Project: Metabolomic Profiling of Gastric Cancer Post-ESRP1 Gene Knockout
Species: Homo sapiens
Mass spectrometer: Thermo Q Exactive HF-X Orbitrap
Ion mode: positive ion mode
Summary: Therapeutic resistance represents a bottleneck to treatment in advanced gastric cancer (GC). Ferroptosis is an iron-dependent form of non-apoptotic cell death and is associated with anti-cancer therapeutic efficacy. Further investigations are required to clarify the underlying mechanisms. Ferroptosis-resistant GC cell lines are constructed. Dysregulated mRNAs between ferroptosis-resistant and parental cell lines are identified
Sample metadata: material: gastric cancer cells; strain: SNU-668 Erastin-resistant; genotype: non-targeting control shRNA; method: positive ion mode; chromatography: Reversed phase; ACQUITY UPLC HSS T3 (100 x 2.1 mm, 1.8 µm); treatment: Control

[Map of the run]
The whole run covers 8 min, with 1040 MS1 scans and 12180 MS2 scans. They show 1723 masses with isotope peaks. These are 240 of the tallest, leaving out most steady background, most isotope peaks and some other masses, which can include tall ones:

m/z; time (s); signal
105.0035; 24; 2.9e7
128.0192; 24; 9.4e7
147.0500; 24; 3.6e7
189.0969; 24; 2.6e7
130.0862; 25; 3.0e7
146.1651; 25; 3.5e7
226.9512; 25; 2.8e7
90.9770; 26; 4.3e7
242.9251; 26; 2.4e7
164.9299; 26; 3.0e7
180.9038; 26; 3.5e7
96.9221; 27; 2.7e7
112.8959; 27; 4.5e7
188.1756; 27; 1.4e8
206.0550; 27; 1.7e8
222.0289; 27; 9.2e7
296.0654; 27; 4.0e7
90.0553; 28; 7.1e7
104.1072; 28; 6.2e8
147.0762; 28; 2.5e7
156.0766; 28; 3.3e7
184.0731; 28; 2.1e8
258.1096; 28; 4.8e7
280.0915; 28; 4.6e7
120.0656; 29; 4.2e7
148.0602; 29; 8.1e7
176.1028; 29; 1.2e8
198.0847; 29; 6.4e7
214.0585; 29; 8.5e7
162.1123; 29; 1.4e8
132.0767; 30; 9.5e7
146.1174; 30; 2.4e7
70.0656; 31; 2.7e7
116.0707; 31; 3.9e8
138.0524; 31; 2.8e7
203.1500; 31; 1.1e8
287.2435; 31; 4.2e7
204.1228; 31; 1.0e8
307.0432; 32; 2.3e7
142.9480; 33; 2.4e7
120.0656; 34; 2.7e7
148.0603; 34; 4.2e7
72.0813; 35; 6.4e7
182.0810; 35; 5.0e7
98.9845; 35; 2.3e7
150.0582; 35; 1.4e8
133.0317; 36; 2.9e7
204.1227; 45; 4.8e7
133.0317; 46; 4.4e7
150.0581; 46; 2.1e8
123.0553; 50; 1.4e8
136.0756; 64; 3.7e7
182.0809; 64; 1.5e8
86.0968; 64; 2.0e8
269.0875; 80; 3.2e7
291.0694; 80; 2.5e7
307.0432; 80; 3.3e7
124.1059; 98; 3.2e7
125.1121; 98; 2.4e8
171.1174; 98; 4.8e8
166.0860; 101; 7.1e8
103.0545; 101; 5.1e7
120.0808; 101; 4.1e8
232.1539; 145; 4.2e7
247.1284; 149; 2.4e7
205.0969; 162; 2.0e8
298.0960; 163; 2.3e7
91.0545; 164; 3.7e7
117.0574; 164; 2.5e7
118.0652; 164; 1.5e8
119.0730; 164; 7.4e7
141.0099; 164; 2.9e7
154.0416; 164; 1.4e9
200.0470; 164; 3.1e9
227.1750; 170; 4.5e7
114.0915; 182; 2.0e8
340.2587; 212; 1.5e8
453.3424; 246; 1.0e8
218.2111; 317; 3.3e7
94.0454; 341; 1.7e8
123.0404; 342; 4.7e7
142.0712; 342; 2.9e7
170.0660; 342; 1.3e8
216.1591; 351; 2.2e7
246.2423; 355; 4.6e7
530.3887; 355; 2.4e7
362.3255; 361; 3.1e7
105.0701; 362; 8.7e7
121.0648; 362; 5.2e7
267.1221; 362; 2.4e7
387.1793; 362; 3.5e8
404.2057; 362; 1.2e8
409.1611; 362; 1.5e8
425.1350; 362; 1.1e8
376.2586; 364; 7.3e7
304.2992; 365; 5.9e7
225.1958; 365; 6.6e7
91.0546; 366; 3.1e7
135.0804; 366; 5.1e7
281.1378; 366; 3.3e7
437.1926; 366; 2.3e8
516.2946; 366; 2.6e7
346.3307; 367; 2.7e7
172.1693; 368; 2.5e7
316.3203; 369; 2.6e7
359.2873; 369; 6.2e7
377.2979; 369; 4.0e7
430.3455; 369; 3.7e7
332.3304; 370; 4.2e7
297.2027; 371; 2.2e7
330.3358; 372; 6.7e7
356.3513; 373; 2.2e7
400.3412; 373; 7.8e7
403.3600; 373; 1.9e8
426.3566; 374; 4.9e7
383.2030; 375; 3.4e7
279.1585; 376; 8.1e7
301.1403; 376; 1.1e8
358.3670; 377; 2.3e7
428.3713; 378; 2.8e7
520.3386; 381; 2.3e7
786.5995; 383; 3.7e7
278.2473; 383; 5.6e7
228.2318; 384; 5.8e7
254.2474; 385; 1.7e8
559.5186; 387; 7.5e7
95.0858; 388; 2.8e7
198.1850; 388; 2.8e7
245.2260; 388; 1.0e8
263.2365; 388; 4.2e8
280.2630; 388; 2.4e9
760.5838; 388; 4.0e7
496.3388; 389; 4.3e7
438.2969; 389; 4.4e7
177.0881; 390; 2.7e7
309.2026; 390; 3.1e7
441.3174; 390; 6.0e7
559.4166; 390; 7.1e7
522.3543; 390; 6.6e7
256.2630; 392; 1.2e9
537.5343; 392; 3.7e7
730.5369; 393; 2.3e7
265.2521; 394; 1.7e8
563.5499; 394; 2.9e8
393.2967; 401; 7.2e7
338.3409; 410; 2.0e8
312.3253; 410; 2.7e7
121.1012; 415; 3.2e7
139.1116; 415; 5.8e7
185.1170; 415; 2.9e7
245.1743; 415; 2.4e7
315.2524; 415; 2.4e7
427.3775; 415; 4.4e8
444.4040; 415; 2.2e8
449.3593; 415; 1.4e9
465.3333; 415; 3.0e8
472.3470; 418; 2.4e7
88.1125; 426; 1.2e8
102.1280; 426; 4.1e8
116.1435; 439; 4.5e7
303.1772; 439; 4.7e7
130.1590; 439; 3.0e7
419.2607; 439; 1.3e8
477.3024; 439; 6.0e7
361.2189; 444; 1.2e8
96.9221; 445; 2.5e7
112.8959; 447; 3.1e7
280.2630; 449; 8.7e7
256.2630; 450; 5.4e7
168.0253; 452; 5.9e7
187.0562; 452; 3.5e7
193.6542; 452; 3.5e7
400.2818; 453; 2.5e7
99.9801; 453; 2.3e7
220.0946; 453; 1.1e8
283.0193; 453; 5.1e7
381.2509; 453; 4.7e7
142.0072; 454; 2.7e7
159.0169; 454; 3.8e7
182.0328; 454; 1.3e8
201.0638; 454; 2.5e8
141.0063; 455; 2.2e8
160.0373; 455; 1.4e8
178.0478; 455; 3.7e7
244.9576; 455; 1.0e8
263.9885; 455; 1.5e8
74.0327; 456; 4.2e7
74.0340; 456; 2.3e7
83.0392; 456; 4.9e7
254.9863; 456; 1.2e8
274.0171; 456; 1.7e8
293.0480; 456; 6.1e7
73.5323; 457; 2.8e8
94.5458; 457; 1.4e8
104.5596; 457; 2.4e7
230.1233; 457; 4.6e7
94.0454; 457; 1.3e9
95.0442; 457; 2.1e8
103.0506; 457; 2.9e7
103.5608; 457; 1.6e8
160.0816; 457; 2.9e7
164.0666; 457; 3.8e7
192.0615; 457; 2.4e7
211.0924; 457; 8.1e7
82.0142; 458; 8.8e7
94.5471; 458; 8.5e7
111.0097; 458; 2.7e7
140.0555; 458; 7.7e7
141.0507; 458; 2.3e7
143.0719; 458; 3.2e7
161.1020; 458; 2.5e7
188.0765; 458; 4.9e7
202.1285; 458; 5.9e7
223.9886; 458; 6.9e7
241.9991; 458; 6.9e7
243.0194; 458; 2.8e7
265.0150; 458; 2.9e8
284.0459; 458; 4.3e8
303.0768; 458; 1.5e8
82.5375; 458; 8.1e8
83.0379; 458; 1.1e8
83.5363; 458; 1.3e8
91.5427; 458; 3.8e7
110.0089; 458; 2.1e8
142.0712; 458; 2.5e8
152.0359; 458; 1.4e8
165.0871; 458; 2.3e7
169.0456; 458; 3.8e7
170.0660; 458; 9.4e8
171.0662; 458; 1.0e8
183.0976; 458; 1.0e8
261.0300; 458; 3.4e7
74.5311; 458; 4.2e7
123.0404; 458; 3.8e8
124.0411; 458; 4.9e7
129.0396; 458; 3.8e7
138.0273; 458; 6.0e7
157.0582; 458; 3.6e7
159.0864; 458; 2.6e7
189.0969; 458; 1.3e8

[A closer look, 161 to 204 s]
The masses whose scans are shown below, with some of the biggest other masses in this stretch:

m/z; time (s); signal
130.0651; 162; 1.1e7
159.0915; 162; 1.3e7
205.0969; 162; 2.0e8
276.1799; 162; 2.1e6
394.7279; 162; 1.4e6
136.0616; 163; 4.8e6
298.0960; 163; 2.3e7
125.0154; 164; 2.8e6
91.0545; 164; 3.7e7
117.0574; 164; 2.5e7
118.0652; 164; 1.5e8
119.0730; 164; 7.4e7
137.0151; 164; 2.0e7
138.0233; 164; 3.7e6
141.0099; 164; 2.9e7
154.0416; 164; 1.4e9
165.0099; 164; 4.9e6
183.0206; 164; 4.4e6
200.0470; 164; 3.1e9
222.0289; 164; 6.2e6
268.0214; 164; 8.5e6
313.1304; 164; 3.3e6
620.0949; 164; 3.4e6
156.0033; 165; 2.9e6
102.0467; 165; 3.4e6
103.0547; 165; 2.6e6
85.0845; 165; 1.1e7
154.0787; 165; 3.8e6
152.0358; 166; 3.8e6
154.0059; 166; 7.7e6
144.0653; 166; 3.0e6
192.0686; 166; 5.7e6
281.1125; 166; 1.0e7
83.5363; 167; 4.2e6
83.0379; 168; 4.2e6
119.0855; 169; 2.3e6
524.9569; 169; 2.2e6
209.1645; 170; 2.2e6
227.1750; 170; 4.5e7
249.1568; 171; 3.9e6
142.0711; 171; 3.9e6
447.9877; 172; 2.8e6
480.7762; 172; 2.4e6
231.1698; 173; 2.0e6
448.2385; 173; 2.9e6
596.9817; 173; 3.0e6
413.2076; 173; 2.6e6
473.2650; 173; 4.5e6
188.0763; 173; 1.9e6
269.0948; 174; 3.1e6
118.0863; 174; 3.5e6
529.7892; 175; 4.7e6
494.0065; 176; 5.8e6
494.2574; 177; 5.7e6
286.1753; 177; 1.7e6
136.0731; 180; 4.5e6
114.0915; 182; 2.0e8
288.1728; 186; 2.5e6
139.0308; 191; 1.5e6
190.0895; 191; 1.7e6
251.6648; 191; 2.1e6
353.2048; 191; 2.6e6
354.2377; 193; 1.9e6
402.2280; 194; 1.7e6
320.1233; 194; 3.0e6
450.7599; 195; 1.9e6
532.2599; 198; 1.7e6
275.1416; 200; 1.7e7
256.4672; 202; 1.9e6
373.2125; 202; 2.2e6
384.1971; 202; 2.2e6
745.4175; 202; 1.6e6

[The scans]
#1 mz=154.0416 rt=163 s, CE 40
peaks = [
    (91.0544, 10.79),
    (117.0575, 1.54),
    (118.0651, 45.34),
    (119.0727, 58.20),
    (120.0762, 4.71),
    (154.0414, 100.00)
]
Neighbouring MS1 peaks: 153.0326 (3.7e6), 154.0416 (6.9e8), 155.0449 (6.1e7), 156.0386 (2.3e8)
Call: Ion formula C8H9ClN+; adduct and structure open. Possibly formed in the source.
Assigned peaks: 91.0544: C7H7+ (CH2ClN lost); 118.0651: C8H8N+ (HCl lost); 119.0727: C8H9N+•; 154.0414: C8H9ClN+ (precursor)

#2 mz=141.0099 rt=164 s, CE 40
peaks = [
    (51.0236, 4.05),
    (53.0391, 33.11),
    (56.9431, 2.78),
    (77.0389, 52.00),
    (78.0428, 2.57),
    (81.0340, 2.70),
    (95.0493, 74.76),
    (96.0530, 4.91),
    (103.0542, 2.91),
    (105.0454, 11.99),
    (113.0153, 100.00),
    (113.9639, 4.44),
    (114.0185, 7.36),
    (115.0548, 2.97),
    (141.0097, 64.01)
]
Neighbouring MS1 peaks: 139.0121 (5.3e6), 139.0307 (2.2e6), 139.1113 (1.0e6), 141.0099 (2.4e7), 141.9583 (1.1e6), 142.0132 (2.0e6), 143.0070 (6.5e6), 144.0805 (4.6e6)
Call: C7H6ClO+; most likely C7H5ClO as [M+H]+. No structure assigned. Class: Benzene and substituted derivatives.
Chance of each structure for C7H5ClO [M+H]+: 4-Chlorobenzaldehyde, O=Cc1ccc(Cl)cc1 0.41; 2-Chlorobenzaldehyde, O=Cc1ccccc1Cl 0.13; 3-chlorobenzaldehyde, O=Cc1cccc(Cl)c1 0.10; something else 0.36
Assigned peaks: 51.0236: C4H3+ (C3H3ClO lost); 53.0391: C4H5+ (C3HClO lost); 77.0389: C6H5+ (CHClO lost); 113.0153: C6H6Cl+ (CO lost); 141.0097: C7H6ClO+ (precursor)

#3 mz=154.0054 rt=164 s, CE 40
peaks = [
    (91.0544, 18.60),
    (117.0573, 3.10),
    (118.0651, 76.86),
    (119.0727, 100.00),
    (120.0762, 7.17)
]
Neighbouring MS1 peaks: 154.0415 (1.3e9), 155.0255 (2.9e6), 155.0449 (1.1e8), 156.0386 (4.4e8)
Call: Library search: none. Formula: undetermined. The spectrum may be mixed.

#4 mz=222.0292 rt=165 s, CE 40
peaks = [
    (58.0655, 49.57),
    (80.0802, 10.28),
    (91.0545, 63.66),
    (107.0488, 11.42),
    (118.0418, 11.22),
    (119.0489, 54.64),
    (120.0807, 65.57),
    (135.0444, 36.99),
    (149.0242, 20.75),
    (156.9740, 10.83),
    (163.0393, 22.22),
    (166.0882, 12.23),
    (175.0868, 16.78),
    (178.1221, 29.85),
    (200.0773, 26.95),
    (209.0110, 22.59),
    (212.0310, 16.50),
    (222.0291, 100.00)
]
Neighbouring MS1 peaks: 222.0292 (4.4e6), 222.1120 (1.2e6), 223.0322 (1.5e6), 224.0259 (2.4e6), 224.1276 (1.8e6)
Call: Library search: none. Formula: undetermined. Small ions: 58.0655 C3H8N+.

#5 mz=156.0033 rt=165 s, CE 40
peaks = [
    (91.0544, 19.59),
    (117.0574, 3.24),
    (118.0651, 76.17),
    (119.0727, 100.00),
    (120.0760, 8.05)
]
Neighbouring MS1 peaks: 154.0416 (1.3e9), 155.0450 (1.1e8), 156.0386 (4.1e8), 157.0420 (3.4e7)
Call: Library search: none. Formula: undetermined. The spectrum may be mixed.

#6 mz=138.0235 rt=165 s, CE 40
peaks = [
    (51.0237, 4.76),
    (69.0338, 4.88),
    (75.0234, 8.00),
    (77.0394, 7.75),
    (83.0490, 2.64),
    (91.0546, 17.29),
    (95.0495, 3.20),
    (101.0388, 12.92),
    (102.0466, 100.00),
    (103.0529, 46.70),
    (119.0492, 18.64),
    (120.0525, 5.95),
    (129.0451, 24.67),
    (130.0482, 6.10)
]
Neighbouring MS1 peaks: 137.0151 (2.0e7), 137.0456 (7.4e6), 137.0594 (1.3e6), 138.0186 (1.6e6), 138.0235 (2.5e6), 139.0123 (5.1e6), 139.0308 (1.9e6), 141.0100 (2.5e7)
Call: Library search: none. Formula: undetermined. Losses from the precursor: HCl to 102.0466. Small ions: 91.0546 C7H7+.

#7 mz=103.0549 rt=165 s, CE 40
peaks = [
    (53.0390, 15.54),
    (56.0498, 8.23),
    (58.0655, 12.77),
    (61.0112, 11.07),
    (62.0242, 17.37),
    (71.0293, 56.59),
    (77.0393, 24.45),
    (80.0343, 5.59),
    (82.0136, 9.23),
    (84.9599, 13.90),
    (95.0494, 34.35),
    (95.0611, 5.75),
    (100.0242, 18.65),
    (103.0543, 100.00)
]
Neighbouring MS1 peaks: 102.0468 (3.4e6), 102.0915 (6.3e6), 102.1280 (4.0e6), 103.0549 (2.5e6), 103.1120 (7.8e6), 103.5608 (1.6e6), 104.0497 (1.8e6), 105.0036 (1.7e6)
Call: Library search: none. Formula: undetermined. Losses from the precursor: CH4O to 71.0293. The spectrum may be mixed.

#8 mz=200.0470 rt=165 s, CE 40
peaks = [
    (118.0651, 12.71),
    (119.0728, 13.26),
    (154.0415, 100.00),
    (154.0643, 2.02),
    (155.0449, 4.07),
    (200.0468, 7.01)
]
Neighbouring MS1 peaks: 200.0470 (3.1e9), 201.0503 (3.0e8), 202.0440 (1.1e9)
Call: [M+H]+, C9H10ClNO2, NC(Cc1ccc(Cl)cc1)C(=O)O, Fenclonine [level 2]. Class: Carboxylic acids and derivatives.
Assigned peaks: 118.0651: C8H8N+ (CH3ClO2 lost); 119.0728: C8H9N+•; 154.0415: C8H9ClN+ (CH2O2 lost); 200.0468: C9H11ClNO2+ (precursor)

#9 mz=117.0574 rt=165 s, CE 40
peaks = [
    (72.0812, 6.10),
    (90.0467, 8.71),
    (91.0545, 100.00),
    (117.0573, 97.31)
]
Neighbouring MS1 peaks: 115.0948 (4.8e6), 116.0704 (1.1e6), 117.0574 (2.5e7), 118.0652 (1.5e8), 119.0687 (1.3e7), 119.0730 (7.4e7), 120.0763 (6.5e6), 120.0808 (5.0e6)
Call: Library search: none. Formula: undetermined.

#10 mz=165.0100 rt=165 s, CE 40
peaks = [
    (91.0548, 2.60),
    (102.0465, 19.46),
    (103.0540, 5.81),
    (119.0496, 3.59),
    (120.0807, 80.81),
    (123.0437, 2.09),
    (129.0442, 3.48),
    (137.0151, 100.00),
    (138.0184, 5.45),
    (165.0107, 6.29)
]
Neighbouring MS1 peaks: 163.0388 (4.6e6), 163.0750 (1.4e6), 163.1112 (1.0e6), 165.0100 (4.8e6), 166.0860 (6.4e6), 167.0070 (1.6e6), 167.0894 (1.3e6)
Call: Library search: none. Formula: undetermined. Losses from the precursor: CO to 137.0151.

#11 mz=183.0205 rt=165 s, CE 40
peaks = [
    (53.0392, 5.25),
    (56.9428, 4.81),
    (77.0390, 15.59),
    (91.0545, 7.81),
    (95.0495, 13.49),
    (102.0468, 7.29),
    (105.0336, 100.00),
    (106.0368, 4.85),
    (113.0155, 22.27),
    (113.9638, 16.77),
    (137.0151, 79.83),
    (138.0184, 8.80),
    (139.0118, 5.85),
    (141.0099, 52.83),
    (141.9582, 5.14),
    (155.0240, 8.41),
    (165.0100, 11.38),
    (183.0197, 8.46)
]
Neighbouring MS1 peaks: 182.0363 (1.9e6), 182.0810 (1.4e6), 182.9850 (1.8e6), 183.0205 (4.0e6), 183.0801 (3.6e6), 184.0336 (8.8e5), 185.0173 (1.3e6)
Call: Ion formula C9H8ClO2+; adduct and structure open.
Assigned peaks: 53.0392: C4H5+; 77.0390: C6H5+; 91.0545: C7H7+ (C2HClO2 lost); 95.0495: C6H7O+ (C3HClO lost); 105.0336: C7H5O+ (C2H3ClO lost); 113.0155: C6H6Cl+ (C3H2O2 lost); 137.0151: C8H6Cl+ (CH2O2 lost); 141.0099: C7H6ClO+ (C2H2O lost); 165.0100: C9H6ClO+ (H2O lost); 183.0197: C9H8ClO2+ (precursor)

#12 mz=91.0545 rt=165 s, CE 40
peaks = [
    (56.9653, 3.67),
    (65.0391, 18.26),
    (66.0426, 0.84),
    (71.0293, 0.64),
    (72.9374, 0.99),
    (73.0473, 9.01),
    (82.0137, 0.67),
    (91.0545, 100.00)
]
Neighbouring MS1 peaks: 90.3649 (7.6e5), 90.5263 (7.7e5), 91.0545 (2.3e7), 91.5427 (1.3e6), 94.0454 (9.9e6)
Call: Appears at about the same time as scan 1, which has this ion among its fragments, so it may be a piece broken off in the ion source. From this scan alone: Reads as siloxane background ion.

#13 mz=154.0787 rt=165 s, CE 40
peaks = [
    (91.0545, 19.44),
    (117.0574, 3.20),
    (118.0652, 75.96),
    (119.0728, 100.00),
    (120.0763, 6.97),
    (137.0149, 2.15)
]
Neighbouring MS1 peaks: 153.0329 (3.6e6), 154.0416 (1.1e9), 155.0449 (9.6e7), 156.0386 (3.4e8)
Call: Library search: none. Formula: undetermined. The spectrum may be mixed.

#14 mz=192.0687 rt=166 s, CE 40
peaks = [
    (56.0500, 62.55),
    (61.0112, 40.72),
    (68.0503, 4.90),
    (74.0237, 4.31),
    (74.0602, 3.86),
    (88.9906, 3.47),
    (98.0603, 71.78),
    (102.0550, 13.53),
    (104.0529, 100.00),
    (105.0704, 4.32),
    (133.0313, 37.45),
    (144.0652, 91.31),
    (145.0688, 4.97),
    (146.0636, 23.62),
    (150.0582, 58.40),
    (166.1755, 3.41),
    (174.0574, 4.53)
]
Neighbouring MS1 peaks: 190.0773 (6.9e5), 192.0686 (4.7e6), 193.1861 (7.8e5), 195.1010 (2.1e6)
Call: C7H13NO3S, seen as [M+H]+. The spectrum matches N-acetyl-dl-methionine, CSCCC(NC(C)=O)C(=O)O (MSI level 2). The isomer CCCC(=O)NC(CS)C(=O)O fits about as well.
Assigned peaks: 56.0500: C3H6N+; 61.0112: C2H5S+; 68.0503: C4H6N+; 74.0237: C2H4NO2+; 74.0602: C3H8NO+; 98.0603: C5H8NO+ (C2H6O2S lost); 102.0550: C4H8NO2+ (C3H6OS lost); 104.0529: C4H10NS+ (C3H4O3 lost); 133.0313: C5H9O2S+ (C2H5NO lost); 144.0652: C6H10NO3+ (CH4S lost); 146.0636: C6H12NOS+ (CH2O2 lost); 150.0582: C5H12NO2S+ (C2H2O lost)

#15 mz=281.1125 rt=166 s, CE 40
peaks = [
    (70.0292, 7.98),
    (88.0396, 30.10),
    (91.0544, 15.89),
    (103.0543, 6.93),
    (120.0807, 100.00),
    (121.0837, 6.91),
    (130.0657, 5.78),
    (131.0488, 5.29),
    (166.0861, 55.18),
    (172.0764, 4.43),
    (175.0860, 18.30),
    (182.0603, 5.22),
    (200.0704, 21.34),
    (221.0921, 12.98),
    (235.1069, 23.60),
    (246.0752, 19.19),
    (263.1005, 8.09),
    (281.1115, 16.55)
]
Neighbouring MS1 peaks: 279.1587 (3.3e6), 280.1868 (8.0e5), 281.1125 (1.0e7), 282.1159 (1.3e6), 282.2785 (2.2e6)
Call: Asp-Phe, C13H16N2O5, [M+H]+, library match (level 2). SMILES NC(CC(=O)O)C(=O)NC(Cc1ccccc1)C(=O)O. (Carboxylic acids and derivatives).
Assigned peaks: 70.0292: C3H4NO+; 88.0396: C3H6NO2+; 91.0544: C7H7+ benzyl/tropylium; 103.0543: C8H7+; 120.0807: C8H10N+ phenylalanine immonium; 130.0657: C9H8N+; 131.0488: C9H7O+; 166.0861: C9H12NO2+; 172.0764: C11H10NO+; 175.0860: C10H11N2O+; 182.0603: C12H8NO+; 200.0704: C12H10NO2+; 221.0921: C11H13N2O3+ (C2H4O2 lost); 281.1115: C13H17N2O5+ (precursor)

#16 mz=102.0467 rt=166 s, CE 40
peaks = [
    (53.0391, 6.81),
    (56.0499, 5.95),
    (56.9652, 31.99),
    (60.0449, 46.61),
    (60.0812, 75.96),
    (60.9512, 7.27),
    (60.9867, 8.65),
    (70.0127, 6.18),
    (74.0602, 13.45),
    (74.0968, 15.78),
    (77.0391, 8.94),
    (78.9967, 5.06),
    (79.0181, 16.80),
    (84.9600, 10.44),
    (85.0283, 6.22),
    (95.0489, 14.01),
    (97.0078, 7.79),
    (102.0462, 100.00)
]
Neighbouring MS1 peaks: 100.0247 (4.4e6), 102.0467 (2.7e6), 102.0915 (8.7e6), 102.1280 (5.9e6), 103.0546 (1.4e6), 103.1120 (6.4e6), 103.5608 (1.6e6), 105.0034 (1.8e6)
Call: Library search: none. Formula: undetermined. The spectrum may be mixed.

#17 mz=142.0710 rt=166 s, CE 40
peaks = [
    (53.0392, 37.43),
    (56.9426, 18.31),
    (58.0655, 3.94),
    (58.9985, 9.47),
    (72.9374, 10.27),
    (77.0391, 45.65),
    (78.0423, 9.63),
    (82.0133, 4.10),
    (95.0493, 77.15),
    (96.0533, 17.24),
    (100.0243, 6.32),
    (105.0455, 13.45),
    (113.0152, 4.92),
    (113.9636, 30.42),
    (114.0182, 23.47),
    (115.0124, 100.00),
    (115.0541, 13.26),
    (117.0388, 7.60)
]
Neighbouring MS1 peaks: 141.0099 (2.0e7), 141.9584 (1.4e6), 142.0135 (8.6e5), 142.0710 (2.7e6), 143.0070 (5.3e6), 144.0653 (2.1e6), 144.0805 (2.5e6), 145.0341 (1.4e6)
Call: Reads as inorganic or metal-containing ion. A better scan would help confirm this.

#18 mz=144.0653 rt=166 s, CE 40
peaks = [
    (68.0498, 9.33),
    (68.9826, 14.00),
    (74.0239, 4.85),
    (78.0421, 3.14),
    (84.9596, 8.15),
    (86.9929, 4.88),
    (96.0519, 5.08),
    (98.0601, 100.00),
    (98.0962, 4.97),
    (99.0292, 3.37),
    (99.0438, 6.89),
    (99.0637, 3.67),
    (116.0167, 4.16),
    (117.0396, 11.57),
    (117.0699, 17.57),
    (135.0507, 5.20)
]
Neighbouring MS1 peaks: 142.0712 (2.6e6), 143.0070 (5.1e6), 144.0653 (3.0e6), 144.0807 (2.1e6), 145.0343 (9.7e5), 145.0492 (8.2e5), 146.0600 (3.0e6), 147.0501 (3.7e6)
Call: Appears at about the same time as scan 14, which has this ion among its fragments, so it may be a piece formed before the scan. From this scan alone: Ion formula C6H10NO3+; adduct and structure open. Possibly formed in the source.
Assigned peaks: 68.0498: C4H6N+ (C2H4O3 lost); 74.0239: C2H4NO2+ (C4H6O lost); 98.0601: C5H8NO+ (CH2O2 lost); 99.0438: C5H7O2+ (CH3NO lost)

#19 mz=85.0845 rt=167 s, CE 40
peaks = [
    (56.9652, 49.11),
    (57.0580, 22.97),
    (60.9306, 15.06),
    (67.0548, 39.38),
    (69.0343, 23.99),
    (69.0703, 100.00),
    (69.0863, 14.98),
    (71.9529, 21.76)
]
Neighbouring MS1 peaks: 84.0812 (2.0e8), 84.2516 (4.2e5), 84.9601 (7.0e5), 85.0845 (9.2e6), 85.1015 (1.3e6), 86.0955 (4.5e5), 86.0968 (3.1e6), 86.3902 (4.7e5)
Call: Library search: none. Formula: undetermined.

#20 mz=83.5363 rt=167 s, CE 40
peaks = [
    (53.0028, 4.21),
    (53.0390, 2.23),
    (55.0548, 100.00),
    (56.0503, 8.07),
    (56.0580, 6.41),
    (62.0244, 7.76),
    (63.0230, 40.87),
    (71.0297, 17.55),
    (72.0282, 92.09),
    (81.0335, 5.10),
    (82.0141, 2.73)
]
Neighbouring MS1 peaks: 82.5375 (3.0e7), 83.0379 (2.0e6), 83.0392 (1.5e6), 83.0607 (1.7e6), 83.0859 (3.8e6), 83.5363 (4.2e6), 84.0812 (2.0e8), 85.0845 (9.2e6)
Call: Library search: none. Formula: undetermined. The spectrum may be mixed.

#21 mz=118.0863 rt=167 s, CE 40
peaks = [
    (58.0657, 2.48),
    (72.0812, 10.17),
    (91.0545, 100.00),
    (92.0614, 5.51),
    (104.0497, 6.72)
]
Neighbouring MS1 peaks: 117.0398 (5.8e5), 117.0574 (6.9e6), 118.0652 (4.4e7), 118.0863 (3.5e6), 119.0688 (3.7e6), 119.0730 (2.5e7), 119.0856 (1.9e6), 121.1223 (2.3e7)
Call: Tentative composition C5H12NO2+. The spectrum may be mixed.

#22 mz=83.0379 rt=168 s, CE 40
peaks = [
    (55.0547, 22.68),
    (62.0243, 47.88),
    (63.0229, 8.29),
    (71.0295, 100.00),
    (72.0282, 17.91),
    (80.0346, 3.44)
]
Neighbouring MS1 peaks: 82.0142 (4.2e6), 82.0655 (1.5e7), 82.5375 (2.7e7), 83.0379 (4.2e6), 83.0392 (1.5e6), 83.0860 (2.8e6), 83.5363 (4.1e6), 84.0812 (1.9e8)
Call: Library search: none. Formula: undetermined. The spectrum may be mixed.

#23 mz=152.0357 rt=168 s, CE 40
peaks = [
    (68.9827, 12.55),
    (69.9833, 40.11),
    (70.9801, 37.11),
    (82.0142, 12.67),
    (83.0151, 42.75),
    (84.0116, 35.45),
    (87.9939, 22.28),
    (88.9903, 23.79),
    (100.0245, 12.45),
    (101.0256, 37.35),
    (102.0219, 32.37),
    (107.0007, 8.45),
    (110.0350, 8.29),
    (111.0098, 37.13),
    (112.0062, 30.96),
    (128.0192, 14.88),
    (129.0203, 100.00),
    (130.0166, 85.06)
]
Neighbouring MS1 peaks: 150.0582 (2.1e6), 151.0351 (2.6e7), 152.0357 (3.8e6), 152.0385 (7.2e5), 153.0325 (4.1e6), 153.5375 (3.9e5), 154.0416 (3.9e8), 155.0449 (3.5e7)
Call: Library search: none. Formula: undetermined.

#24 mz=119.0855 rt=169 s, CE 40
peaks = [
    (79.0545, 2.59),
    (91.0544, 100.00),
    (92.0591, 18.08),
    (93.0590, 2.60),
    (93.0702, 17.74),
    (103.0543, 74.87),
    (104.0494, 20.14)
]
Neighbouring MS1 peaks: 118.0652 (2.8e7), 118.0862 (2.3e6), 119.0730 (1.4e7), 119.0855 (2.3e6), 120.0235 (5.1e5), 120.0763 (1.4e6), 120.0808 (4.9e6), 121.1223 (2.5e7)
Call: Ion formula C9H11+; adduct and structure open. Possibly formed in the source.
Assigned peaks: 91.0544: C7H7+ (C2H4 lost); 93.0702: C7H9+ (C2H2 lost); 103.0543: C8H7+ (CH4 lost)

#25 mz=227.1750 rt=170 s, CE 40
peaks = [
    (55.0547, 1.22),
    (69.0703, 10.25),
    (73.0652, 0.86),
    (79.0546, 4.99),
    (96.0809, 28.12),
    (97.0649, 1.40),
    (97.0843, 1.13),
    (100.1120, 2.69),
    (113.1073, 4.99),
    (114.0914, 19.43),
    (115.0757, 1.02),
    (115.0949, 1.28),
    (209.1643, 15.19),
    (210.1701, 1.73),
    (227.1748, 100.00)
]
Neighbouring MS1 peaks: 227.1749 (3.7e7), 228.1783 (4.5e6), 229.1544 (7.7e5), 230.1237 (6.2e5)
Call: Ion formula C12H23N2O2+; adduct and structure open.
Assigned peaks: 55.0547: C4H7+; 69.0703: C5H9+; 79.0546: C6H7+; 96.0809: C6H10N+; 97.0649: C6H9O+; 100.1120: C6H14N+; 113.1073: C6H13N2+; 114.0914: C6H12NO+; 209.1643: C12H21N2O+ (H2O lost); 227.1748: C12H23N2O2+ (precursor)

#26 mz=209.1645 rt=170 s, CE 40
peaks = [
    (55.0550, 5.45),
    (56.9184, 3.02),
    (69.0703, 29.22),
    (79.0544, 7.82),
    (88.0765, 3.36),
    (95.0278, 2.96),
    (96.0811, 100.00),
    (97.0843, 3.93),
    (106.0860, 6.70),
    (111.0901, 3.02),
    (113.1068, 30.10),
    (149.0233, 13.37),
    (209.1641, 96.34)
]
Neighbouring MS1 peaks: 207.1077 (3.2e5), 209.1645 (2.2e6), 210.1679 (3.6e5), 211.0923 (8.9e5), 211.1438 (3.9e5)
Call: Appears at about the same time as scan 25, and the two masses fit one molecule, C12H22N2O2, as [M+H]+ there and [M+H-H2O]+ here. That would make the ion C12H21N2O+.
Chance of each structure for C12H20N2O [M+H]+: 1-(3,4,5,6-tetrahydro-2H-azepin-7-yl)azepan-2-one, O=C1CCCCCN1C1=NCCCCC1 0.12; something else 0.88
Assigned peaks: 55.0550: C4H7+; 69.0703: C5H9+; 79.0544: C6H7+; 96.0811: C6H10N+; 113.1068: C6H13N2+ (C6H8O lost); 209.1641: C12H21N2O+ (precursor)

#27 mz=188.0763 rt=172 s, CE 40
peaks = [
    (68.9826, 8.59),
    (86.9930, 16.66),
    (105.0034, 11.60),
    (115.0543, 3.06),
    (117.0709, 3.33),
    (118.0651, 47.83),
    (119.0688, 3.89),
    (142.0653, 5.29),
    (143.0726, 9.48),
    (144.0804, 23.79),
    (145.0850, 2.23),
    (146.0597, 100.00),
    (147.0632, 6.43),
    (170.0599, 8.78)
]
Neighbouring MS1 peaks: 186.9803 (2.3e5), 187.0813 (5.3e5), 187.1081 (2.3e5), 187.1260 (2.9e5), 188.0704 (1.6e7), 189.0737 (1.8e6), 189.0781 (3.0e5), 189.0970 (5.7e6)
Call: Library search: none. Formula: undetermined. The spectrum may be mixed.

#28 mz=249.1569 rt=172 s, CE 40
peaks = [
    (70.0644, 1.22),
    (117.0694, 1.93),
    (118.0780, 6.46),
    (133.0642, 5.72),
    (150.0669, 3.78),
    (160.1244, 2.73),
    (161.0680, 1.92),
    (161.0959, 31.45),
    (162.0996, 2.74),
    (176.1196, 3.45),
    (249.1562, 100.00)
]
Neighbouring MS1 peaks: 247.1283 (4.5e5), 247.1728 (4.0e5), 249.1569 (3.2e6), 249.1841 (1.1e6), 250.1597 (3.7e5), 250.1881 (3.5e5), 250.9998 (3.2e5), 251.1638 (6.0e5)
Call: Elutes with scan 25, and together they fit one molecule, C12H22N2O2, as [M+H]+ there and [M+Na]+ here. The ion is then C12H22N2NaO2+.
Assigned peaks: 117.0694: C9H9+; 118.0780: C9H10+•; 133.0642: C9H9O+; 161.0680: C7H10N2NaO+ (C5H12O lost); 161.0959: C11H13O+; 176.1196: C12H16O+•; 249.1562: C12H22N2NaO2+ (precursor)

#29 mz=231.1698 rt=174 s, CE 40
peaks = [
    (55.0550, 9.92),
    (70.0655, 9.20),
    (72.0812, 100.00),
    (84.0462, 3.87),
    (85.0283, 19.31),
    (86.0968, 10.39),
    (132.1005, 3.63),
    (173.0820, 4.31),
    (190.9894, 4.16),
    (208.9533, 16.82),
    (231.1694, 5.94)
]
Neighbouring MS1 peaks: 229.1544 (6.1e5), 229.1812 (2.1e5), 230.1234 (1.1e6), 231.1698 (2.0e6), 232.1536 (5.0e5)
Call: C11H22N2O3, [M+H]+: ValylIsoleucine or an isomer (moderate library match). CCC(C)C(NC(=O)C(N)C(C)C)C(=O)O. Class: Organic acids and derivatives > Carboxylic acids and derivatives.
Assigned peaks: 55.0550: C4H7+; 70.0655: C4H8N+; 72.0812: C4H10N+; 86.0968: C5H12N+; 231.1694: C11H23N2O3+ (precursor)

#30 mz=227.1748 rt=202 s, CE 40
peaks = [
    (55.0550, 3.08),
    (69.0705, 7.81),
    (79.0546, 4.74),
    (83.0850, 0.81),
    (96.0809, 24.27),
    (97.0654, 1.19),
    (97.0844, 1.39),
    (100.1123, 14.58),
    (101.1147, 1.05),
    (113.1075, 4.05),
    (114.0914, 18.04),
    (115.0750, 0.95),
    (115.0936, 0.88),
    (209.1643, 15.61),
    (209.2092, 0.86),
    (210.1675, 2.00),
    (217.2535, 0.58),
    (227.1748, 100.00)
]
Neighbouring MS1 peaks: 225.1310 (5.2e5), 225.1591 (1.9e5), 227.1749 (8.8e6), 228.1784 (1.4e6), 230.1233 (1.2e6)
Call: Ion formula C12H23N2O2+; adduct and structure open.
Assigned peaks: 55.0550: C4H7+; 69.0705: C5H9+; 79.0546: C6H7+; 96.0809: C6H10N+; 97.0654: C6H9O+; 100.1123: C6H14N+; 113.1075: C6H13N2+; 114.0914: C6H12NO+; 209.1643: C12H21N2O+ (H2O lost); 227.1748: C12H23N2O2+ (precursor)

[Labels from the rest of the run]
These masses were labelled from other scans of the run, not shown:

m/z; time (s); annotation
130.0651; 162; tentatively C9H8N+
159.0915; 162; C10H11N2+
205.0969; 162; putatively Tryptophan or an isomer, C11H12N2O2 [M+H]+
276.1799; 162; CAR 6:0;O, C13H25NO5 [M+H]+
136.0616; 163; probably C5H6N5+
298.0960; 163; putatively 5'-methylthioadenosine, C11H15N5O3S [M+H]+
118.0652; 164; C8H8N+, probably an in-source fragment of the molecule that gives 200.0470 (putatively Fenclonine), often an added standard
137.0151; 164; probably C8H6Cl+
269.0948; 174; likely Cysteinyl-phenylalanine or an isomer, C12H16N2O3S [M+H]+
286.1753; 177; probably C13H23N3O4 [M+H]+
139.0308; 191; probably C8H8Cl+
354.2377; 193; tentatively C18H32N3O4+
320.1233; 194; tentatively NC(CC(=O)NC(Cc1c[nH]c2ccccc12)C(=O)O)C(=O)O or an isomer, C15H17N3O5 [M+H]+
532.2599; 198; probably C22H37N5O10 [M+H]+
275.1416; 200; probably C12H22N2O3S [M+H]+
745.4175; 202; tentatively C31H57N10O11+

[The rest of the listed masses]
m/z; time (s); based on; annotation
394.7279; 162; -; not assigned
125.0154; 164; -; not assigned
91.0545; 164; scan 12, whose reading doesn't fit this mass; not assigned
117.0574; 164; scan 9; not assigned
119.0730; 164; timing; probably an in-source fragment of the molecule that gives 200.0470 (putatively Fenclonine), often an added standard
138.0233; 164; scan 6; not assigned
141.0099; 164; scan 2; probably C7H5ClO [M+H]+
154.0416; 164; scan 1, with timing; C8H9ClN+, probably an in-source fragment of the molecule that gives 200.0470 (putatively Fenclonine), often an added standard
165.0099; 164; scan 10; not assigned
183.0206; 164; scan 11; C9H8ClO2+
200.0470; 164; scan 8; putatively Fenclonine, C9H10ClNO2 [M+H]+, often an added standard
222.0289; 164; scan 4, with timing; probably [M+Na]+ of the molecule that gives 200.0470 (putatively Fenclonine), often an added standard
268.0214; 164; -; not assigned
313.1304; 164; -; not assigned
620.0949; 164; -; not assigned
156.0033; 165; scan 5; not assigned
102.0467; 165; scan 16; not assigned
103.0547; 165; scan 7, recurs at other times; not assigned (perhaps background, or a peak's tail)
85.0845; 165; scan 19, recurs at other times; not assigned (perhaps background, or a peak's tail)
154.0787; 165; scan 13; not assigned
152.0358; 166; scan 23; not assigned
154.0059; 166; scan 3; not assigned
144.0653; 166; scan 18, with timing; C6H10NO3+, probably an in-source fragment of the molecule that gives 192.0686 (putatively N-acetyl-dl-methionine or an isomer)
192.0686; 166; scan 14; putatively N-acetyl-dl-methionine or an isomer, C7H13NO3S [M+H]+
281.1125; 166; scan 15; putatively Asp-Phe, C13H16N2O5 [M+H]+
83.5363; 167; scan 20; not assigned
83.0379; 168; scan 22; not assigned
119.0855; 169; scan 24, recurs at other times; C9H11+ (perhaps background, or a peak's tail)
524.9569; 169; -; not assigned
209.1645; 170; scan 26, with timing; probably [M+H-H2O]+ of the molecule that gives 227.1750 (C12H22N2O2)
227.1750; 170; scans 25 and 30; C12H23N2O2+, which with 249.1568 and 209.1645 fits [M+H]+ of C12H22N2O2
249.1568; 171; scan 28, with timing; probably [M+Na]+ of the molecule that gives 227.1750 (C12H22N2O2)
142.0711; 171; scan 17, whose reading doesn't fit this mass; not assigned
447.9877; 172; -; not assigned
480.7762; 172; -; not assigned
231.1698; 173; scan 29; tentatively ValylIsoleucine or an isomer, C11H22N2O3 [M+H]+
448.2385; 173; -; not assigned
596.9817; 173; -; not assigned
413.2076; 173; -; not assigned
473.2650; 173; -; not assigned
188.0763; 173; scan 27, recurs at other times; not assigned (perhaps background, or a peak's tail)
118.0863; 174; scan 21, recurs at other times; tentatively C5H12NO2+ (the spectrum may be mixed) (perhaps background, or a peak's tail)
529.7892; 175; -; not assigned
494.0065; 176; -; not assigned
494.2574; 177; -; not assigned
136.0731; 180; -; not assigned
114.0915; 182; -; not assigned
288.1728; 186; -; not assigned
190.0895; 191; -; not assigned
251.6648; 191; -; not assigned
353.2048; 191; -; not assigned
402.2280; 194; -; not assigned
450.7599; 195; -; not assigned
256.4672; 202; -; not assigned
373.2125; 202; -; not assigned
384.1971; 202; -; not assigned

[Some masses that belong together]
- At 164 s, 5 masses probably come from one molecule, putatively Fenclonine (C9H10ClNO2), often an added standard: 200.0470 [M+H]+, 222.0289 [M+Na]+, 118.0652 fragment, 119.0730 fragment and 154.0416 fragment.
- At 166 s, 2 masses probably come from one molecule, putatively N-acetyl-dl-methionine or an isomer (C7H13NO3S): 192.0686 [M+H]+ and 144.0653 fragment.
- At 170 s, 3 masses probably come from one molecule, C12H22N2O2: 227.1750 [M+H]+, 249.1568 [M+Na]+ and 209.1645 [M+H-H2O]+.